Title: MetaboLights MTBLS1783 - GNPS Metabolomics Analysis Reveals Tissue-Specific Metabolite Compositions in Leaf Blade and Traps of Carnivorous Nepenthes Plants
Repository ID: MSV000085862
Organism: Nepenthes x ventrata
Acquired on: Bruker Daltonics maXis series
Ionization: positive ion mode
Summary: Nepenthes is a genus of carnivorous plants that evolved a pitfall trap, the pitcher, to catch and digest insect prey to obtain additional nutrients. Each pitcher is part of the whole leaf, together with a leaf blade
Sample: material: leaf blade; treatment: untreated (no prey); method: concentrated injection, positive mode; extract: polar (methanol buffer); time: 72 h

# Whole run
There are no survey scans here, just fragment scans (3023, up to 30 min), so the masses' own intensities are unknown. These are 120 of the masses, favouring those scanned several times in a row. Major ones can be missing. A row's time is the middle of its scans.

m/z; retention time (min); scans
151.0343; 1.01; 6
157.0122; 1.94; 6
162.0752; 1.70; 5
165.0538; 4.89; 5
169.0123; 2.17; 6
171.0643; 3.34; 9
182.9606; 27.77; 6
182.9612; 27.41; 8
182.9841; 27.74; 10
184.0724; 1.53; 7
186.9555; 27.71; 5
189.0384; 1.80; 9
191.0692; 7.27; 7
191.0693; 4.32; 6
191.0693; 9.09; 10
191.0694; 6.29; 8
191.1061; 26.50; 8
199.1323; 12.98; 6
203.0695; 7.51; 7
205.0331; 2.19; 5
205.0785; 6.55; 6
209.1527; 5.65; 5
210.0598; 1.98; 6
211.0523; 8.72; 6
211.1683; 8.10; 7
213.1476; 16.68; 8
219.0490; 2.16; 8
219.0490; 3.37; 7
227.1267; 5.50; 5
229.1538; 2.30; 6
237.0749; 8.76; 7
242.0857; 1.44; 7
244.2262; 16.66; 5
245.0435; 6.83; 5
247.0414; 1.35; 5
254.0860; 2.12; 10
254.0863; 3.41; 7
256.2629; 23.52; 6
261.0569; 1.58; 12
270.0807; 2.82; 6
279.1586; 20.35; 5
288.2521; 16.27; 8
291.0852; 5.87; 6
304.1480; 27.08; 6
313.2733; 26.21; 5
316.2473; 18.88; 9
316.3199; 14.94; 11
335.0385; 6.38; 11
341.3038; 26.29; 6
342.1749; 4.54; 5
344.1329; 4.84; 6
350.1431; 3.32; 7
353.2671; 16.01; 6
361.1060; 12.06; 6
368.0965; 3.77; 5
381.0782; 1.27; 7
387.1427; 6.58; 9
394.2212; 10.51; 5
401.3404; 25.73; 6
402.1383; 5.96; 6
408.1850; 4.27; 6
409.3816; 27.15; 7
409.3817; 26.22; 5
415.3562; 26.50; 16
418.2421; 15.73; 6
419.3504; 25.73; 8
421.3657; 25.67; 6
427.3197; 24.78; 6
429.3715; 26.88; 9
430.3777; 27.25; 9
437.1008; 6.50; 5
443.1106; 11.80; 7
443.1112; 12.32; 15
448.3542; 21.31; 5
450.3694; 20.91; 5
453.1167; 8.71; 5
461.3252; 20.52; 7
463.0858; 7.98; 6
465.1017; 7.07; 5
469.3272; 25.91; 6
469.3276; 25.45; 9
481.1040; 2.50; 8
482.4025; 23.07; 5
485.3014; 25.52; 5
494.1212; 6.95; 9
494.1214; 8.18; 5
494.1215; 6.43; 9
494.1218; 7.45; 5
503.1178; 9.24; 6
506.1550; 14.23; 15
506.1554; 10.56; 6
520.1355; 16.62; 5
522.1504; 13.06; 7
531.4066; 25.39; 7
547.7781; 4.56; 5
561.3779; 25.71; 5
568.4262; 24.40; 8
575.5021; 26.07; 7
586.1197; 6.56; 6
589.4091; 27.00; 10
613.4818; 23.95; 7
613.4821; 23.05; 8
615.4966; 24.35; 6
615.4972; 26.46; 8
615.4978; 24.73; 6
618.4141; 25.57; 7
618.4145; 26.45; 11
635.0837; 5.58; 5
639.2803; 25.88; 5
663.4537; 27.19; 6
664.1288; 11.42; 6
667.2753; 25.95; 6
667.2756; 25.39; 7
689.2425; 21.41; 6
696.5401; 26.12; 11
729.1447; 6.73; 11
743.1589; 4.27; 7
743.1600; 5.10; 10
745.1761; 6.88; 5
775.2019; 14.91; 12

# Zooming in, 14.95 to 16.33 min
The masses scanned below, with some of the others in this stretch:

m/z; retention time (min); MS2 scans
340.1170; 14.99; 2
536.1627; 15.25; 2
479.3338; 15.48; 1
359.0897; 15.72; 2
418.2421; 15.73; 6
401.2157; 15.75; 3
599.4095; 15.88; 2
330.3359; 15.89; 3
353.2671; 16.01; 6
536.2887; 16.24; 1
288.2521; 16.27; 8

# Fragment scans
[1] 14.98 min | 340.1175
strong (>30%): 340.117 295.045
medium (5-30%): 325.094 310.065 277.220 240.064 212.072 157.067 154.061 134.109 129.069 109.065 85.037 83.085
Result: Best ion formula, uncertain: C19H18NO5+. A better scan would help confirm this.

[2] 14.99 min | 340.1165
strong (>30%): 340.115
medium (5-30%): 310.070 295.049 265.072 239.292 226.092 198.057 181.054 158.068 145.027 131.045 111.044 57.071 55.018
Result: Best ion formula, uncertain: C19H18NO5+.

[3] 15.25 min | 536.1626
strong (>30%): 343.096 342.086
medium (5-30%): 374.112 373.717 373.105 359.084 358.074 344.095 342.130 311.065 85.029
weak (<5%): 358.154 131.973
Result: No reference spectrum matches. Formula: undetermined. Mass differences fit C6H10O5 to 374.112. Small ions: 85.029 C4H5O2+.

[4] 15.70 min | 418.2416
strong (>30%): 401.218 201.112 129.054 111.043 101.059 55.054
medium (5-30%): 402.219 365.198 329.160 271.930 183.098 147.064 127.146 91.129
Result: The ion is C20H36NO8+. Estimated probability 1.00.
Assigned peaks:
  401.218 = C20H33O8+ (loss of NH3)
  329.160 = C16H25O7+ (loss of C4H11NO)
  201.112 = C10H17O4+
  147.064 = C6H11O4+
  129.054 = C6H9O3+
  111.043 = C6H7O2+
  101.059 = C5H9O2+
  55.054 = C4H7+

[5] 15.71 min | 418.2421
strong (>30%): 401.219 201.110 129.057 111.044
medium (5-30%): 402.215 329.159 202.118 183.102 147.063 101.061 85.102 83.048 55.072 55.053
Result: The ion is C20H36NO8+. This ion alone may not settle the call.

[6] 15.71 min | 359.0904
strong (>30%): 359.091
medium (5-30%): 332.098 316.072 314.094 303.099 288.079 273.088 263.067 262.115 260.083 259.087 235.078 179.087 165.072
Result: Best ion formula, uncertain: C22H15O5+. A better scan would help confirm this.

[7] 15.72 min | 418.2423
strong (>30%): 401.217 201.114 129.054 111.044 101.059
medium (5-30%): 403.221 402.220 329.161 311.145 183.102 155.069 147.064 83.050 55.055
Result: The ion is C20H36NO8+. Estimated probability 1.00.
Assigned peaks:
  401.217 = C20H33O8+ (loss of NH3)
  201.114 = C13H15NO+•
  155.069 = C8H11O3+
  129.054 = C6H9O3+
  111.044 = C6H7O2+
  101.059 = C5H9O2+

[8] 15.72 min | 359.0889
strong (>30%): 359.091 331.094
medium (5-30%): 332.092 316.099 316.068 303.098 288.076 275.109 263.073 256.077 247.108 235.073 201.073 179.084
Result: Best ion formula, uncertain: C22H15O5+. A better scan would help confirm this.

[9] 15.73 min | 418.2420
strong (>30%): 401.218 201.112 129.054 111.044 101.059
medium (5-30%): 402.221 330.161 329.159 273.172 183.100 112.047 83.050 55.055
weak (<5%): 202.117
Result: The ion is C20H36NO8+. Estimated probability 1.00.
Assigned peaks:
  329.159 = C16H25O7+ (loss of C4H11NO)
  201.112 = C10H17O4+
  183.100 = C10H15O3+
  129.054 = C6H9O3+
  111.044 = C6H7O2+
  101.059 = C5H9O2+
  83.050 = C5H7O+
  55.055 = C4H7+

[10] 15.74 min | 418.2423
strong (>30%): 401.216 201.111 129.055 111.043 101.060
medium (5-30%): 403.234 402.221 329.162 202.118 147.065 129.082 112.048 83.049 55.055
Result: The ion is C20H36NO8+. Estimated probability 1.00.
Assigned peaks:
  401.216 = C20H33O8+ (loss of NH3)
  201.111 = C10H17O4+
  147.065 = C6H11O4+
  129.055 = C6H9O3+
  111.043 = C6H7O2+
  101.060 = C5H9O2+
  83.049 = C5H7O+
  55.055 = C4H7+

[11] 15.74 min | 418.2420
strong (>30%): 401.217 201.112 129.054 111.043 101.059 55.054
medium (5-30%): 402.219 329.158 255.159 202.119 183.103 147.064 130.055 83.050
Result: The ion is C20H36NO8+. Estimated probability 1.00.
Assigned peaks:
  401.217 = C20H33O8+ (loss of NH3)
  329.158 = C16H25O7+ (loss of C4H11NO)
  255.159 = C14H23O4+ (loss of C6H13NO4)
  201.112 = C10H17O4+
  183.103 = C13H13N+•
  129.054 = C6H9O3+
  111.043 = C6H7O2+
  101.059 = C5H9O2+
  83.050 = C5H7O+
  55.054 = C4H7+

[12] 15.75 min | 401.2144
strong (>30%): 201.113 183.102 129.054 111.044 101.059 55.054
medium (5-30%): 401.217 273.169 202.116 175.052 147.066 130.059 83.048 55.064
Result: The ion is C20H33O8+. Estimated probability 1.00. Class: Carboxylic acids and derivatives.
Assigned peaks:
  401.217 = C20H33O8+ (precursor)
  273.169 = C14H25O5+ (loss of C6H8O3)
  183.102 = C10H15O3+
  147.066 = C6H11O4+
  129.054 = C6H9O3+
  111.044 = C6H7O2+
  101.059 = C5H9O2+
  83.048 = C5H7O+
  55.054 = C4H7+

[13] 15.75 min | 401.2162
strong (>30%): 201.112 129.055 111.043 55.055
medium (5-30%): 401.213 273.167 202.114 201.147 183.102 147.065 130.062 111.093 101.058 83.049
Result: Best ion formula, uncertain: C20H33O8+. A better scan would help confirm this. Estimated probability 0.61.
Assigned peaks:
  401.213 = C20H33O8+ (precursor)
  201.147 = C11H21O3+
  201.112 = C10H17O4+
  147.065 = C6H11O4+
  129.055 = C6H9O3+
  111.043 = C6H7O2+
  83.049 = C5H7O+

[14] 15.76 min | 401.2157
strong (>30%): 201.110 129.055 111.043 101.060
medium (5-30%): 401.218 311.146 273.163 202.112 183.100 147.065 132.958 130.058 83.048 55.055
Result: Best ion formula, uncertain: C20H33O8+. A better scan would help confirm this.

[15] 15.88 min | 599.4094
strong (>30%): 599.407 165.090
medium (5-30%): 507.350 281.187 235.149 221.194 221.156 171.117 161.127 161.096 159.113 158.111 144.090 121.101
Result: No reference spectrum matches. Formula: undetermined. Small ions: 171.117 C13H15+, 121.101 C9H13+.

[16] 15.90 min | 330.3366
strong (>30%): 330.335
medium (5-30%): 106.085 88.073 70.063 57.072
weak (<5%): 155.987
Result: The ion is C20H44NO2+. A better scan would help confirm this.

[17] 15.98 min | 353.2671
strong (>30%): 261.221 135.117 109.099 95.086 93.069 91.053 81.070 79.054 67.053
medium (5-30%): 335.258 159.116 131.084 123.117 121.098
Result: Tentatively the lipid MG 18:3 (C21H36O4, [M+H]+). Estimated probability 0.61.
Assigned peaks:
  335.258 = C21H35O3+ (loss of H2O)
  261.221 = C18H29O+ (loss of C3H8O3)
  159.116 = C12H15+
  135.117 = C10H15+
  123.117 = C9H15+
  95.086 = C7H11+
  93.069 = C7H9+
  81.070 = C6H9+
  79.054 = C6H7+
  67.053 = C5H7+

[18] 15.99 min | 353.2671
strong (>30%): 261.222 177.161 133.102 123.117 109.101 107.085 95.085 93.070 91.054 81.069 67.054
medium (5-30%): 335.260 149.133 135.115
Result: Probably MG 18:3, C21H36O4, as [M+H]+. Estimated probability 0.89.
Assigned peaks:
  261.222 = C18H29O+ (loss of C3H8O3)
  149.133 = C11H17+
  123.117 = C9H15+
  109.101 = C8H13+
  107.085 = C8H11+
  95.085 = C7H11+
  93.070 = C7H9+
  91.054 = C7H7+
  81.069 = C6H9+
  67.054 = C5H7+

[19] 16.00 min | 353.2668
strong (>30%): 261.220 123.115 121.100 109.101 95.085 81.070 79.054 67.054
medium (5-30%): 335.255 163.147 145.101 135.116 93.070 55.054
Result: Lipid MG 18:3 (C21H36O4, [M+H]+); chains and positions are not fixed. Estimated probability 0.92.
Assigned peaks:
  261.220 = C18H29O+ (loss of C3H8O3)
  163.147 = C12H19+ (loss of C9H18O4)
  145.101 = C11H13+
  135.116 = C10H15+
  121.100 = C9H13+
  109.101 = C8H13+
  95.085 = C7H11+
  93.070 = C7H9+
  81.070 = C6H9+
  79.054 = C6H7+
  67.054 = C5H7+
  55.054 = C4H7+

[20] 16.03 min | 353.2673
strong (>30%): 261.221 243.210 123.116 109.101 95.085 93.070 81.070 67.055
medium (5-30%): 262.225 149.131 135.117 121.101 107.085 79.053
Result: Lipid MG 18:3 (C21H36O4, [M+H]+); chains and positions are not fixed. Estimated probability 0.92.
Assigned peaks:
  261.221 = C18H29O+ (loss of C3H8O3)
  243.210 = C18H27+
  149.131 = C11H17+
  135.117 = C10H15+
  123.116 = C9H15+
  121.101 = C9H13+
  109.101 = C8H13+
  107.085 = C8H11+
  95.085 = C7H11+
  93.070 = C7H9+
  81.070 = C6H9+
  79.053 = C6H7+
  67.055 = C5H7+

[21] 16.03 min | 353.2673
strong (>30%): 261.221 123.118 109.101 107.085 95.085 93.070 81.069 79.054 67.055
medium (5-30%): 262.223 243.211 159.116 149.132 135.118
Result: Lipid MG 18:3 (C21H36O4, [M+H]+); chains and positions are not fixed. Estimated probability 0.93.
Assigned peaks:
  261.221 = C18H29O+ (loss of C3H8O3)
  243.211 = C18H27+
  159.116 = C12H15+
  149.132 = C11H17+
  109.101 = C8H13+
  107.085 = C8H11+
  95.085 = C7H11+
  93.070 = C7H9+
  81.069 = C6H9+
  79.054 = C6H7+
  67.055 = C5H7+

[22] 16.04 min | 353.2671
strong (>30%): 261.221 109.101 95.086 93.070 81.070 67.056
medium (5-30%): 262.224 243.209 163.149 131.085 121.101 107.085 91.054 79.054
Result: Lipid MG 18:3 (C21H36O4, [M+H]+); chains and positions are not fixed. Estimated probability 0.93.
Assigned peaks:
  261.221 = C18H29O+ (loss of C3H8O3)
  131.085 = C10H11+
  121.101 = C9H13+
  109.101 = C8H13+
  107.085 = C8H11+
  95.086 = C7H11+
  93.070 = C7H9+
  91.054 = C7H7+
  81.070 = C6H9+
  79.054 = C6H7+

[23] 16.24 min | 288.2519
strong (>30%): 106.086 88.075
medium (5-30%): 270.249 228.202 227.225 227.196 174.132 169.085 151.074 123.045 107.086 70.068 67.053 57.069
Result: Tentatively Lauryl diethanolamide, CCCCCCCCCCCC(=O)N(CCO)CCO or a related isomer (C16H33NO3, [M+H]+). A better scan would help confirm this. Estimated probability 0.53.
Assigned peaks:
  106.086 = C4H12NO2+ (loss of C12H22O)
  88.075 = C4H10NO+
  67.053 = C5H7+
  57.069 = C4H9+

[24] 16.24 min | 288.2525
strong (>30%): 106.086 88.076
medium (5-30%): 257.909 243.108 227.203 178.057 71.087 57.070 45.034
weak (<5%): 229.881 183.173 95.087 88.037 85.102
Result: Lauryl diethanolamide, CCCCCCCCCCCC(=O)N(CCO)CCO or a close isomer (C16H33NO3, [M+H]+). Estimated probability 0.94. Class: Fatty Acyls.
Assigned peaks:
  183.173 = C12H23O+ (loss of C4H11NO2)
  106.086 = C4H12NO2+ (loss of C12H22O)
  88.076 = C4H10NO+
  85.102 = C6H13+
  57.070 = C4H9+
  45.034 = C2H5O+
Structure candidates for C16H33NO3 [M+H]+, most likely first:
  0.15 Lauryl diethanolamide, CCCCCCCCCCCC(=O)N(CCO)CCO
  0.85 none of these

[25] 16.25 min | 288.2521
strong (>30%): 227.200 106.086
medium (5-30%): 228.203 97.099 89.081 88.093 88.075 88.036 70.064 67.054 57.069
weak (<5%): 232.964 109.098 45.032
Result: [M+H]+ of C16H33NO3. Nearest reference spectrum Lauryl diethanolamide, CCCCCCCCCCCC(=O)N(CCO)CCO; the fit is partial, so an isomer is as likely. Chain isomers are possible. Compound class: Fatty Acyls.
Assigned peaks:
  227.200 = C14H27O2+ (loss of C2H7NO)
  106.086 = C4H12NO2+ (loss of C12H22O)
  88.075 = C4H10NO+
  70.064 = C4H8N+
  67.054 = C5H7+
  57.069 = C4H9+

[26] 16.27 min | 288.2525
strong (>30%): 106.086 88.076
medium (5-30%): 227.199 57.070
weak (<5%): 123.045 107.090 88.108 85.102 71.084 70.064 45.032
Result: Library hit: Lauryl diethanolamide; C16H33NO3; [M+H]+; CCCCCCCCCCCC(=O)N(CCO)CCO. Branching and double-bond position are not determined by this spectrum.
Assigned peaks:
  227.199 = C14H27O2+ (loss of C2H7NO)
  106.086 = C4H12NO2+ (loss of C12H22O)
  88.076 = C4H10NO+
  85.102 = C6H13+
  70.064 = C4H8N+
  57.070 = C4H9+

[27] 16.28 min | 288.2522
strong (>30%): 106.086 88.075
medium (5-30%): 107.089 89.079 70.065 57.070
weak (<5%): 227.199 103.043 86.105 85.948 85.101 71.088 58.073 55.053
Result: [M+H]+, C16H33NO3, CCCCCCCCCCCC(=O)N(CCO)CCO, Lauryl diethanolamide [level 2] Chain, branch and double-bond positions are not determined.
Assigned peaks:
  227.199 = C14H27O2+ (loss of C2H7NO)
  106.086 = C4H12NO2+ (loss of C12H22O)
  88.075 = C4H10NO+
  85.101 = C6H13+
  70.065 = C4H8N+
  57.070 = C4H9+

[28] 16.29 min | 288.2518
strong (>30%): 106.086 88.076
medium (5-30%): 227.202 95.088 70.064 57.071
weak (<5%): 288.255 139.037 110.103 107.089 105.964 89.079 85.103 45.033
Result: Level 2: Lauryl diethanolamide | C16H33NO3 | [M+H]+ | CCCCCCCCCCCC(=O)N(CCO)CCO Chain isomers are possible.
Assigned peaks:
  288.255 = C16H34NO3+ (precursor)
  106.086 = C4H12NO2+ (loss of C12H22O)
  88.076 = C4H10NO+
  70.064 = C4H8N+

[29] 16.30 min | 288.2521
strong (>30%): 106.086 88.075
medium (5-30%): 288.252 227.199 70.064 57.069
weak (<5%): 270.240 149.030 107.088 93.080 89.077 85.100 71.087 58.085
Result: Putatively Lauryl diethanolamide (C16H33NO3, [M+H]+): CCCCCCCCCCCC(=O)N(CCO)CCO Chain, branch and double-bond positions are not determined. Class: Lipids and lipid-like molecules / Fatty Acyls.
Assigned peaks:
  288.252 = C16H34NO3+ (precursor)
  106.086 = C4H12NO2+ (loss of C12H22O)
  88.075 = C4H10NO+
  85.100 = C6H13+
  70.064 = C4H8N+
  57.069 = C4H9+

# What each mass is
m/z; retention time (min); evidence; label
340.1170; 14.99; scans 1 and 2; tentatively C19H18NO5+
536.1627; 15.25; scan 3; unassigned
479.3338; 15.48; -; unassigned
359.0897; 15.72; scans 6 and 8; tentatively C22H15O5+
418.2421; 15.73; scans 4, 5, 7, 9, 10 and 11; C20H36NO8+
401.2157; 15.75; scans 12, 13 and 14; C20H33O8+
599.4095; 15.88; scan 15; unassigned
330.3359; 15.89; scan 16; probably C20H44NO2+
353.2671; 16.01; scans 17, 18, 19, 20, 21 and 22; likely MG 18:3, C21H36O4 [M+H]+
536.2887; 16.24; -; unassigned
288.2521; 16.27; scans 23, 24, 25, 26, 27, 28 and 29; Lauryl diethanolamide or an isomer, C16H33NO3 [M+H]+, usually a lab contaminant